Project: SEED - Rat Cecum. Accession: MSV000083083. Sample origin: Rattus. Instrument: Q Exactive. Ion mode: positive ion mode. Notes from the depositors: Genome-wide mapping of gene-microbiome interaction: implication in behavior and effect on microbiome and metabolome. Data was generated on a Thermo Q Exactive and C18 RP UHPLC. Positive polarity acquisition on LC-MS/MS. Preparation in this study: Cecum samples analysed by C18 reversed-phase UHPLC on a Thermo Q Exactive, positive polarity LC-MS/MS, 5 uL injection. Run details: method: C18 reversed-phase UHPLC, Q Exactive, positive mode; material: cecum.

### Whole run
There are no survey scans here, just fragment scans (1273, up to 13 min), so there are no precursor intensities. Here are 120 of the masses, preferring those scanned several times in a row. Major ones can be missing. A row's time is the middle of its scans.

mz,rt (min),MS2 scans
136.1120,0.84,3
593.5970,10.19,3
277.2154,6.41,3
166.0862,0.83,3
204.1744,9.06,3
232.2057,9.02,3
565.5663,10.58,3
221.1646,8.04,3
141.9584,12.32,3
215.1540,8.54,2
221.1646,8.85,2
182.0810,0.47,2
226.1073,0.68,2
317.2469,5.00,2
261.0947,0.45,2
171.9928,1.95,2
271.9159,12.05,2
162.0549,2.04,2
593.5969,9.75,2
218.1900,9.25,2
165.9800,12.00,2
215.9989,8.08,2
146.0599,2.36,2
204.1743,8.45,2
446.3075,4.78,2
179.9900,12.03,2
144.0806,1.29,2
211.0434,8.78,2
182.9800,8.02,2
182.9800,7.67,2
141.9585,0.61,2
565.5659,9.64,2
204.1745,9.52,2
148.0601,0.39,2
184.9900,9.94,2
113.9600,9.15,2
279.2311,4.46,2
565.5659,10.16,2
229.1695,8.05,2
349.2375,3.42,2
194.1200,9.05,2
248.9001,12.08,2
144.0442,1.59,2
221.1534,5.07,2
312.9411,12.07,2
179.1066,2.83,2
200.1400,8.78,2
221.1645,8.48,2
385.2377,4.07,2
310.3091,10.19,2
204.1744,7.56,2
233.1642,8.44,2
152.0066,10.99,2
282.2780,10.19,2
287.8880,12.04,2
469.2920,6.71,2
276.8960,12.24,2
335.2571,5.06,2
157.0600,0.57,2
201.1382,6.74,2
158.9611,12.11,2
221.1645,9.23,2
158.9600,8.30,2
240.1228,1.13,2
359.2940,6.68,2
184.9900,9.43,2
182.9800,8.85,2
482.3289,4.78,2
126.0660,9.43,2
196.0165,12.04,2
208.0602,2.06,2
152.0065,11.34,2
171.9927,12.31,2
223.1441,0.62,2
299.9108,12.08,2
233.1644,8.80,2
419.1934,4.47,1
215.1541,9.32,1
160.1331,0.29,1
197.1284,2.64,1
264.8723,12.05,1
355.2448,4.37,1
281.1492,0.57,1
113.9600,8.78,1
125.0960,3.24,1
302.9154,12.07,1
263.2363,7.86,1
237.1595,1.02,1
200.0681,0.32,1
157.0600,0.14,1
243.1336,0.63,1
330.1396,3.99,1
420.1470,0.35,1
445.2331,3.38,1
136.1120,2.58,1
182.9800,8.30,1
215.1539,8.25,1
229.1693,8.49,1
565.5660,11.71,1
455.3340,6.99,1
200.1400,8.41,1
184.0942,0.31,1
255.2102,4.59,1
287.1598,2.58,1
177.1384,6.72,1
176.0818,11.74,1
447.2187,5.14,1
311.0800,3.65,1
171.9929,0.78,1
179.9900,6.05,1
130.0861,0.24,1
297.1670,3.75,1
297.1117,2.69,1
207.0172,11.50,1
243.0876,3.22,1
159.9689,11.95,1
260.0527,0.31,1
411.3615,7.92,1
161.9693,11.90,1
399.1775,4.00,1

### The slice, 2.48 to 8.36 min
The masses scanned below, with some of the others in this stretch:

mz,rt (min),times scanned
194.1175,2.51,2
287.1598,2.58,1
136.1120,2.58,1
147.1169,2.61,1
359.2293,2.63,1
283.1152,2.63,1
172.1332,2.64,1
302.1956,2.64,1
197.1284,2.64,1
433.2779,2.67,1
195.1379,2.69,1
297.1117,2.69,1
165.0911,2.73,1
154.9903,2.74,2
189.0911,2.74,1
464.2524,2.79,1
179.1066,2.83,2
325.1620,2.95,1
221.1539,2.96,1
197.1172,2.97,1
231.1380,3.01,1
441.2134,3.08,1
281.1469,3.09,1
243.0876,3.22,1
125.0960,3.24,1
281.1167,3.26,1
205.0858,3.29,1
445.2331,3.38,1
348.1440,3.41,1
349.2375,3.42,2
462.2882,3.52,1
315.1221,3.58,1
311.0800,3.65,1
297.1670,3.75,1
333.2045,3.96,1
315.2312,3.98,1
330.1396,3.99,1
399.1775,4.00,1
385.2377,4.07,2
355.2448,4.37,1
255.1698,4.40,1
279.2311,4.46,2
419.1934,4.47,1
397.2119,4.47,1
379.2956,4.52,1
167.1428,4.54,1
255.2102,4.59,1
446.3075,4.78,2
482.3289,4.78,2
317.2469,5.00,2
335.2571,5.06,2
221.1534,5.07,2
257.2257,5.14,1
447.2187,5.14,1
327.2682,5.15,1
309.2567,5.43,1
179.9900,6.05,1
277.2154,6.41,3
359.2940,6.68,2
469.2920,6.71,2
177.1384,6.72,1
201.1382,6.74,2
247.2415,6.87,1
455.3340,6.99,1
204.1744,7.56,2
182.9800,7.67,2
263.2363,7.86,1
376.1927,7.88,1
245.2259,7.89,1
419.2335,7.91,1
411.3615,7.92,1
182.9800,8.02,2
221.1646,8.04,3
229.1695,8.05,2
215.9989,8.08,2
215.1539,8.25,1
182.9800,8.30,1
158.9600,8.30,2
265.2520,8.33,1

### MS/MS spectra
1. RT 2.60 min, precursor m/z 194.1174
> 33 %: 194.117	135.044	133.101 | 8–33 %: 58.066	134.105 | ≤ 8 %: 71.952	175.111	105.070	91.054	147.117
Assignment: C11H16NO2+; most likely C11H15NO2 as [M+H]+. No structure assigned. (p = 0.89).
Peaks:
- 58.066 C3H8N+
- 91.054 C7H7+
- 105.070 C8H9+
- 133.101 C10H13+
- 135.044 C8H7O2+
- 194.117 C11H16NO2+ (precursor)

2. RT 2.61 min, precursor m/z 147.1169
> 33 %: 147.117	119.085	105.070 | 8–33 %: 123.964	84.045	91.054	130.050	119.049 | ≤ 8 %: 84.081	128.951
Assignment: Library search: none. No formula scored well. Mass differences fit C2H4 to 119.085, C3H6 to 105.070, C4H8 to 91.054. By mass alone: 119.085 C9H11+, 105.070 C8H9+, 91.054 C7H7+. Possible markers: 91.054 (benzyl or tropylium).

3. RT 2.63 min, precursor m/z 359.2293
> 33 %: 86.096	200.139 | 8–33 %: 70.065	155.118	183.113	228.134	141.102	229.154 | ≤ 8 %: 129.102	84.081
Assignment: [M+H]+ of C16H30N4O5; a weak lead is Asn-Leu-Ile, CCC(C)C(NC(=O)C(CC(C)C)NC(=O)C(N)CC(N)=O)C(=O)O or something close to it. (p = 0.52). Class: Polypeptides.
Peaks:
- 70.065 C4H8N+
- 84.081 C5H10N+
- 86.096 C5H12N+
- 129.102 C6H13N2O+
- 141.102 C7H13N2O+
- 155.118 C8H15N2O+
- 183.113 C9H15N2O2+
- 200.139 C9H18N3O2+
- 228.134 C10H18N3O3+
- 229.154 C11H21N2O3+

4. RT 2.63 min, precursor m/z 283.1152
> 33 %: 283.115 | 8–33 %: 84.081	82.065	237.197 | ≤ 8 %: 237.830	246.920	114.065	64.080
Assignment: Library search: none. No formula scored well. By mass alone: 84.081 C5H10N+, 82.065 C5H8N+. Possible markers: 84.081 (lysine or pipecolate immonium).

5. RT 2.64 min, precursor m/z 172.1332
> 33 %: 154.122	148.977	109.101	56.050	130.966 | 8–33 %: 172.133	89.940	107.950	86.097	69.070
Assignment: Likely gabapentin, NCC1(CC(=O)O)CCCCC1 (C9H17NO2, [M+H]+). (p = 0.70).
Peaks:
- 56.050 C3H6N+
- 69.070 C5H9+
- 86.097 C5H12N+
- 109.101 C8H13+
- 154.122 C9H16NO+
- 172.133 C9H18NO2+ (precursor)
Candidates for C9H17NO2 [M+H]+, with the chance of each:
- gabapentin, NCC1(CC(=O)O)CCCCC1 0.70
- something else 0.30

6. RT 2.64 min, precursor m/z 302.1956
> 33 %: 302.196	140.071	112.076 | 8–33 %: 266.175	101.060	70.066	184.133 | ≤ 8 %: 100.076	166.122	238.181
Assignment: C15H28NO5+; most likely C15H27NO5 as [M+H]+. No structure assigned. (p = 0.90).
Peaks:
- 70.066 C4H8N+
- 100.076 C5H10NO+
- 101.060 C5H9O2+
- 112.076 C6H10NO+
- 140.071 C7H10NO2+
- 166.122 C10H16NO+
- 184.133 C10H18NO2+
- 266.175 C15H24NO3+
- 302.196 C15H28NO5+ (precursor)

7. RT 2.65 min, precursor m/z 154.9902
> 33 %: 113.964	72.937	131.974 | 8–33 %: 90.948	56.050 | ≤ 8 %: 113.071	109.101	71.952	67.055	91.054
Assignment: Likely inorganic or metal-containing ion. (p = 0.80)

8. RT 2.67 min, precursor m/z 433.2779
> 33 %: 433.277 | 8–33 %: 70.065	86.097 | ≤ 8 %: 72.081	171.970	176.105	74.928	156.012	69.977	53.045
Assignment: Best ion formula, uncertain: C21H38N4NaO4+. (p = 0.50).
Peaks:
- 70.065 C4H8N+
- 72.081 C4H10N+
- 86.097 C5H12N+
- 176.105 C9H15NNaO+
- 433.277 C21H38N4NaO4+ (precursor)

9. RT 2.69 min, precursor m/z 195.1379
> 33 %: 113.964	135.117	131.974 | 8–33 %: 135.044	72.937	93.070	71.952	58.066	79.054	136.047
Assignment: C12H19O2+; most likely C12H18O2 as [M+H]+. No structure assigned. Much of the strong signal is not assigned to this ion.

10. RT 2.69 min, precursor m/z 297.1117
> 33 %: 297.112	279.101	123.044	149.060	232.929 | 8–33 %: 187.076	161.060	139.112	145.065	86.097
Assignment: The ion at 149.060 would be the monomer if this is a proton-bound dimer. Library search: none. No formula scored well. Mass differences fit H2O to 279.101. By mass alone: 139.112 C9H15O+, 123.044 C7H7O2+, 86.097 C5H12N+.

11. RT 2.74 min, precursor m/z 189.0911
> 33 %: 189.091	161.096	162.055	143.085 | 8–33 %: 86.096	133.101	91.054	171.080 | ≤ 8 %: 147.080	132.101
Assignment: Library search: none. No formula scored well. Mass differences fit H2O to 171.080, CO to 161.096, CH2O2 to 143.085. By mass alone: 143.085 C11H11+, 133.101 C10H13+, 91.054 C7H7+, 86.096 C5H12N+. Possible markers: 91.054 (benzyl or tropylium), 86.096 (leucine or isoleucine immonium).

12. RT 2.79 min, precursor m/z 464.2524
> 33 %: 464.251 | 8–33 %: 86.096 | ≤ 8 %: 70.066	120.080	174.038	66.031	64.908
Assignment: C25H35N3NaO4+; most likely C25H35N3O4 as [M+Na]+. No structure assigned. Another ion of the same compound would help confirm this. (p = 0.75).
Peaks:
- 66.031 C2H5NNa+
- 70.066 C4H8N+
- 86.096 C5H12N+
- 120.080 C8H10N+
- 464.251 C25H35N3NaO4+ (precursor)

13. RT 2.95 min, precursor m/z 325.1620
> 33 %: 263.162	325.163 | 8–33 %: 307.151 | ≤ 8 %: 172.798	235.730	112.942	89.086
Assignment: Composition C15H26NaO6+; not identified further. (p = 0.95).
Peaks:
- 263.162 C14H24NaO3+
- 307.151 C15H24NaO5+
- 325.163 C15H26NaO6+ (precursor)

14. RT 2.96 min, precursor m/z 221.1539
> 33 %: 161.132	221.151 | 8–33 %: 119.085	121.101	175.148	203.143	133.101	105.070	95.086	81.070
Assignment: C14H21O2+; most likely C14H20O2 as [M+H]+. No structure assigned. (p = 0.83).
Peaks:
- 81.070 C6H9+
- 95.086 C7H11+
- 105.070 C8H9+
- 119.085 C9H11+
- 121.101 C9H13+
- 133.101 C10H13+
- 161.132 C12H17+
- 175.148 C13H19+
- 203.143 C14H19O+
- 221.151 C14H21O2+ (precursor)

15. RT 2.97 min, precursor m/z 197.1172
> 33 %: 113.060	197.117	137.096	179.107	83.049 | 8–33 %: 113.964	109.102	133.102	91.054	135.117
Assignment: Composition C11H17O3+; not identified further. (p = 0.99).
Peaks:
- 83.049 C5H7O+
- 91.054 C7H7+
- 109.102 C8H13+
- 113.060 C6H9O2+
- 133.102 C10H13+
- 135.117 C10H15+
- 137.096 C9H13O+
- 179.107 C11H15O2+
- 197.117 C11H17O3+ (precursor)

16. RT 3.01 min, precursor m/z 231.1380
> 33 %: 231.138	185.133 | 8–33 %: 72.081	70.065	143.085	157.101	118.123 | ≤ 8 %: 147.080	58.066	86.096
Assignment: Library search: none. No formula scored well. Mass differences fit CH2O2 to 185.133. By mass alone: 157.101 C12H13+, 143.085 C11H11+, 86.096 C5H12N+, 72.081 C4H10N+, 70.065 C4H8N+, 58.066 C3H8N+. Possible markers: 70.065 (proline immonium).

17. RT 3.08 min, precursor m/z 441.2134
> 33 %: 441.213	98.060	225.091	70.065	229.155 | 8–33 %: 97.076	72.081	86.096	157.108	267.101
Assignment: C23H29N4O5+; most likely C23H28N4O5 as [M+H]+. No structure assigned. This scan alone may not settle the call. (p = 0.70).
Peaks:
- 70.065 C4H8N+
- 72.081 C4H10N+
- 86.096 C5H12N+
- 97.076 C5H9N2+
- 98.060 C5H8NO+
- 157.108 C6H13N4O+
- 225.091 C15H13O2+
- 229.155 C11H21N2O3+
- 267.101 C17H15O3+
- 441.213 C23H29N4O5+ (precursor)

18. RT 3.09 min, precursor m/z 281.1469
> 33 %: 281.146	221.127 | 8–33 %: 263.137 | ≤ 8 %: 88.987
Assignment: C12H22N2NaO4+; most likely C12H22N2O4 as [M+Na]+. No structure assigned.

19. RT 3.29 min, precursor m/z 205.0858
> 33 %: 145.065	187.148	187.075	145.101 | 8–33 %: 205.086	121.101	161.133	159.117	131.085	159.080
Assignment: Composition C12H13O3+; not identified further. This scan alone may not settle the call. (p = 0.98).
Peaks:
- 121.101 C9H13+
- 131.085 C10H11+
- 145.065 C10H9O+
- 159.080 C11H11O+
- 187.075 C12H11O2+
- 205.086 C12H13O3+ (precursor)

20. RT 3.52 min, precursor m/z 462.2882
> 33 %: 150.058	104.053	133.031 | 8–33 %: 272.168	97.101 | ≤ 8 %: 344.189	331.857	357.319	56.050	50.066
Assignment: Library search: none. Candidate ion formulas, none certain: C23H44NO6S+, score 0.62. The first would be C23H43NO6S as [M+H]+. If C23H44NO6S+: fragment formulas: 344.189 C17H30NO4S+, 272.168 C14H26NO2S+, 150.058 C5H12NO2S+, 133.031 C5H9O2S+, 104.053 C4H10NS+, 97.101 C7H13+, 56.050 C3H6N+.

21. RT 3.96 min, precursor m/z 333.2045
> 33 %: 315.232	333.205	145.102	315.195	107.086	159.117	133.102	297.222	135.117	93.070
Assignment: Best ion formula, uncertain: C20H29O4+. (p = 0.76).
Peaks:
- 93.070 C7H9+
- 107.086 C8H11+
- 133.102 C10H13+
- 135.117 C10H15+
- 145.102 C11H13+
- 159.117 C12H15+
- 315.195 C20H27O3+
- 333.205 C20H29O4+ (precursor)

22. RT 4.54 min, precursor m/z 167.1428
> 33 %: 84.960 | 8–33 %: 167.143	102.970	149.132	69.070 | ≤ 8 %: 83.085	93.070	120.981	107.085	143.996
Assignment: Composition C11H19O+; not identified further. Much of the strong signal is not assigned to this ion.

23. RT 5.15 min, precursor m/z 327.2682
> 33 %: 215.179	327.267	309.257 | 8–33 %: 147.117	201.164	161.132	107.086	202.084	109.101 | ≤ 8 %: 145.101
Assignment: Composition C23H35O+; not identified further. This scan alone may not settle the call. (p = 0.92).
Peaks:
- 107.086 C8H11+
- 109.101 C8H13+
- 145.101 C11H13+
- 147.117 C11H15+
- 161.132 C12H17+
- 201.164 C15H21+
- 215.179 C16H23+
- 309.257 C23H33+
- 327.267 C23H35O+ (precursor)

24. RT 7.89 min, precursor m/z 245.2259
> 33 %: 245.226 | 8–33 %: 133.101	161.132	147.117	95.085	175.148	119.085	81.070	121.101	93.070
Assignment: Composition C18H29+; not identified further. (p = 1.00).
Peaks:
- 81.070 C6H9+
- 93.070 C7H9+
- 95.085 C7H11+
- 119.085 C9H11+
- 121.101 C9H13+
- 133.101 C10H13+
- 147.117 C11H15+
- 161.132 C12H17+
- 175.148 C13H19+
- 245.226 C18H29+ (precursor)

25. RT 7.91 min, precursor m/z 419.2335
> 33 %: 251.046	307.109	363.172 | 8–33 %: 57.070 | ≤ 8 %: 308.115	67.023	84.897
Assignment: [M+H]+ of C24H35O4P; a weak lead is CC(C)(C)c1ccc(OP(=O)(O)Oc2ccccc2C(C)(C)C)c(C(C)(C)C)c1 or something close to it. (p = 0.51). Class: Organic phosphoric acids and derivatives.
Peaks:
- 57.070 C4H9+
- 251.046 C12H12O4P+
- 307.109 C16H20O4P+
- 363.172 C20H28O4P+
Candidates for C24H35O4P [M+H]+, with the chance of each:
- CC(C)(C)c1ccc(OP(=O)(O)Oc2ccccc2C(C)(C)C)c(C(C)(C)C)c1 0.22
- CC(C)(C)c1ccc(OP(=O)(O)Oc2ccc(C(C)(C)C)cc2C(C)(C)C)cc1 (in silico) 0.05
- something else 0.73

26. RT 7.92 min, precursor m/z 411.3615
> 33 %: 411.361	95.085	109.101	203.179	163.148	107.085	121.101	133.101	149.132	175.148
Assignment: Composition C29H47O+; not identified further. (p = 1.00). Class: Prenol lipids.
Peaks:
- 95.085 C7H11+
- 107.085 C8H11+
- 109.101 C8H13+
- 121.101 C9H13+
- 133.101 C10H13+
- 149.132 C11H17+
- 163.148 C12H19+
- 175.148 C13H19+
- 203.179 C15H23+
- 411.361 C29H47O+ (precursor)

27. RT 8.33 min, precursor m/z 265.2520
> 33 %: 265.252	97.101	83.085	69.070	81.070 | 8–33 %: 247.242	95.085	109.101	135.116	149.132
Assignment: [M+H-H2O]+ of FA 18:1, C18H34O2; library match, given at the level the spectrum supports. (fatty acid).
Peaks:
- 69.070 C5H9+
- 81.070 C6H9+
- 83.085 C6H11+
- 95.085 C7H11+
- 97.101 C7H13+
- 109.101 C8H13+
- 135.116 C10H15+
- 149.132 C11H17+
- 247.242 C18H31+
- 265.252 C18H33O+ (precursor)

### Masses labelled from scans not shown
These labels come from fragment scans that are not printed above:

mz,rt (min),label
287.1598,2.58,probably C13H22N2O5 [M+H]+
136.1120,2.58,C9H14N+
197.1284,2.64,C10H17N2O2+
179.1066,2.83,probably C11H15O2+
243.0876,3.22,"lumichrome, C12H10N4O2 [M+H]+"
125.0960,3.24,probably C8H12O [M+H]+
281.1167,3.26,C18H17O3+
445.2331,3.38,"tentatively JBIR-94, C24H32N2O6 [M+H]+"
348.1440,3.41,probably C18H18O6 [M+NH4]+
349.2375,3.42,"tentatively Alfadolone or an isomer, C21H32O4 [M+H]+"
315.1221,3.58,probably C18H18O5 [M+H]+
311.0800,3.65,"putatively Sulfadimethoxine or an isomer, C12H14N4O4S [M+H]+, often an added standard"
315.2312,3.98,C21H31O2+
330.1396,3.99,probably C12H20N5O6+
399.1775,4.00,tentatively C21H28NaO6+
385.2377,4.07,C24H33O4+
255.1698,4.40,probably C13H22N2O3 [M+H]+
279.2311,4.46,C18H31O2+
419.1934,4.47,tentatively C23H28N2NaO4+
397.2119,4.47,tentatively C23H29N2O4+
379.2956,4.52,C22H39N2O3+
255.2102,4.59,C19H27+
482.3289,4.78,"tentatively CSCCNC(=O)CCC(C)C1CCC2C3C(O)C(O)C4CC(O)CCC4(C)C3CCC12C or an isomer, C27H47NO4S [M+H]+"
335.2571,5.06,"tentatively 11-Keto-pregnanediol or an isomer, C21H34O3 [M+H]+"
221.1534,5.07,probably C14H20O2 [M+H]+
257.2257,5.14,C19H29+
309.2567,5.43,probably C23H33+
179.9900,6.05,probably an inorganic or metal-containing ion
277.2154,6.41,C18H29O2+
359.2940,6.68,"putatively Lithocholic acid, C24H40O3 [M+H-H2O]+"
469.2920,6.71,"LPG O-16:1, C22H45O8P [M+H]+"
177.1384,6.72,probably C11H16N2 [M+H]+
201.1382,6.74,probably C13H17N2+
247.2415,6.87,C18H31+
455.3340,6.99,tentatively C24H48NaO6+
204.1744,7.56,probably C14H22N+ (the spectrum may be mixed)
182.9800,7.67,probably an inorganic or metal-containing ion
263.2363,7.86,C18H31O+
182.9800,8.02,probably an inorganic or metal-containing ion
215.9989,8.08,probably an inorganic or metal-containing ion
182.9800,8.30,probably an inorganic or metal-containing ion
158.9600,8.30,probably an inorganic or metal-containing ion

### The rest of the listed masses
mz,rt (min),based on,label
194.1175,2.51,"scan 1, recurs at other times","probably C11H15NO2 [M+H]+ (perhaps background, or a peak's tail)"
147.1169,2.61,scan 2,unassigned
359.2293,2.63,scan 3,"tentatively Asn-Leu-Ile or an isomer, C16H30N4O5 [M+H]+"
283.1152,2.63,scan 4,unassigned
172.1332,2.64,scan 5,"likely gabapentin, C9H17NO2 [M+H]+"
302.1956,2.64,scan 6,probably C15H27NO5 [M+H]+
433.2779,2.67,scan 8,tentatively C21H38N4NaO4+
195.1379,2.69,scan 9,probably C12H18O2 [M+H]+ (the spectrum may be mixed)
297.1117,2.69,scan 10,unassigned
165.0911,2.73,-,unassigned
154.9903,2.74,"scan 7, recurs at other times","probably an inorganic or metal-containing ion (perhaps background, or a peak's tail)"
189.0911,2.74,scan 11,unassigned
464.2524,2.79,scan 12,probably C25H35N3O4 [M+Na]+
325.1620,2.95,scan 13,C15H26NaO6+
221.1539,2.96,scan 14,probably C14H20O2 [M+H]+
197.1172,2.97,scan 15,C11H17O3+
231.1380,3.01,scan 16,unassigned
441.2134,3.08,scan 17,probably C23H28N4O5 [M+H]+
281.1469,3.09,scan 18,probably C12H22N2O4 [M+Na]+
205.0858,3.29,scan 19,probably C12H13O3+
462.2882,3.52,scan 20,unassigned
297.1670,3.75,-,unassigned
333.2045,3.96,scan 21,tentatively C20H29O4+
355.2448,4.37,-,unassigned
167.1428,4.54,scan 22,probably C11H19O+ (the spectrum may be mixed)
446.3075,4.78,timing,probably [M+H-2H2O]+ of the molecule that gives 482.3289 (C27H47NO4S)
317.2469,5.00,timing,probably [M+H-H2O]+ of the molecule that gives 335.2571 (tentatively 11-Keto-pregnanediol or an isomer)
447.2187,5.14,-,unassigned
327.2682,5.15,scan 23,probably C23H35O+
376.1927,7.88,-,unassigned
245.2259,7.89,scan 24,C18H29+
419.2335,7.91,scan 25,"tentatively CC(C)(C)c1ccc(OP(=O)(O)Oc2ccccc2C(C)(C)C)c(C(C)(C)C)c1 or an isomer, C24H35O4P [M+H]+, usually a lab contaminant"
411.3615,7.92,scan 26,C29H47O+
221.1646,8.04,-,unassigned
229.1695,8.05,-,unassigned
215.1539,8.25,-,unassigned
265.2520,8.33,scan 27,"putatively FA 18:1, C18H34O2 [M+H-H2O]+"

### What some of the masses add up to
- At 4.78 min, 2 masses probably come from one molecule, tentatively CSCCNC(=O)CCC(C)C1CCC2C3C(O)C(O)C4CC(O)CCC4(C)C3CCC12C or an isomer (C27H47NO4S): 482.3289 [M+H]+ and 446.3075 [M+H-2H2O]+.
- At 5.06 min, 2 masses probably come from one molecule, tentatively 11-Keto-pregnanediol or an isomer (C21H34O3): 335.2571 [M+H]+ and 317.2469 [M+H-H2O]+.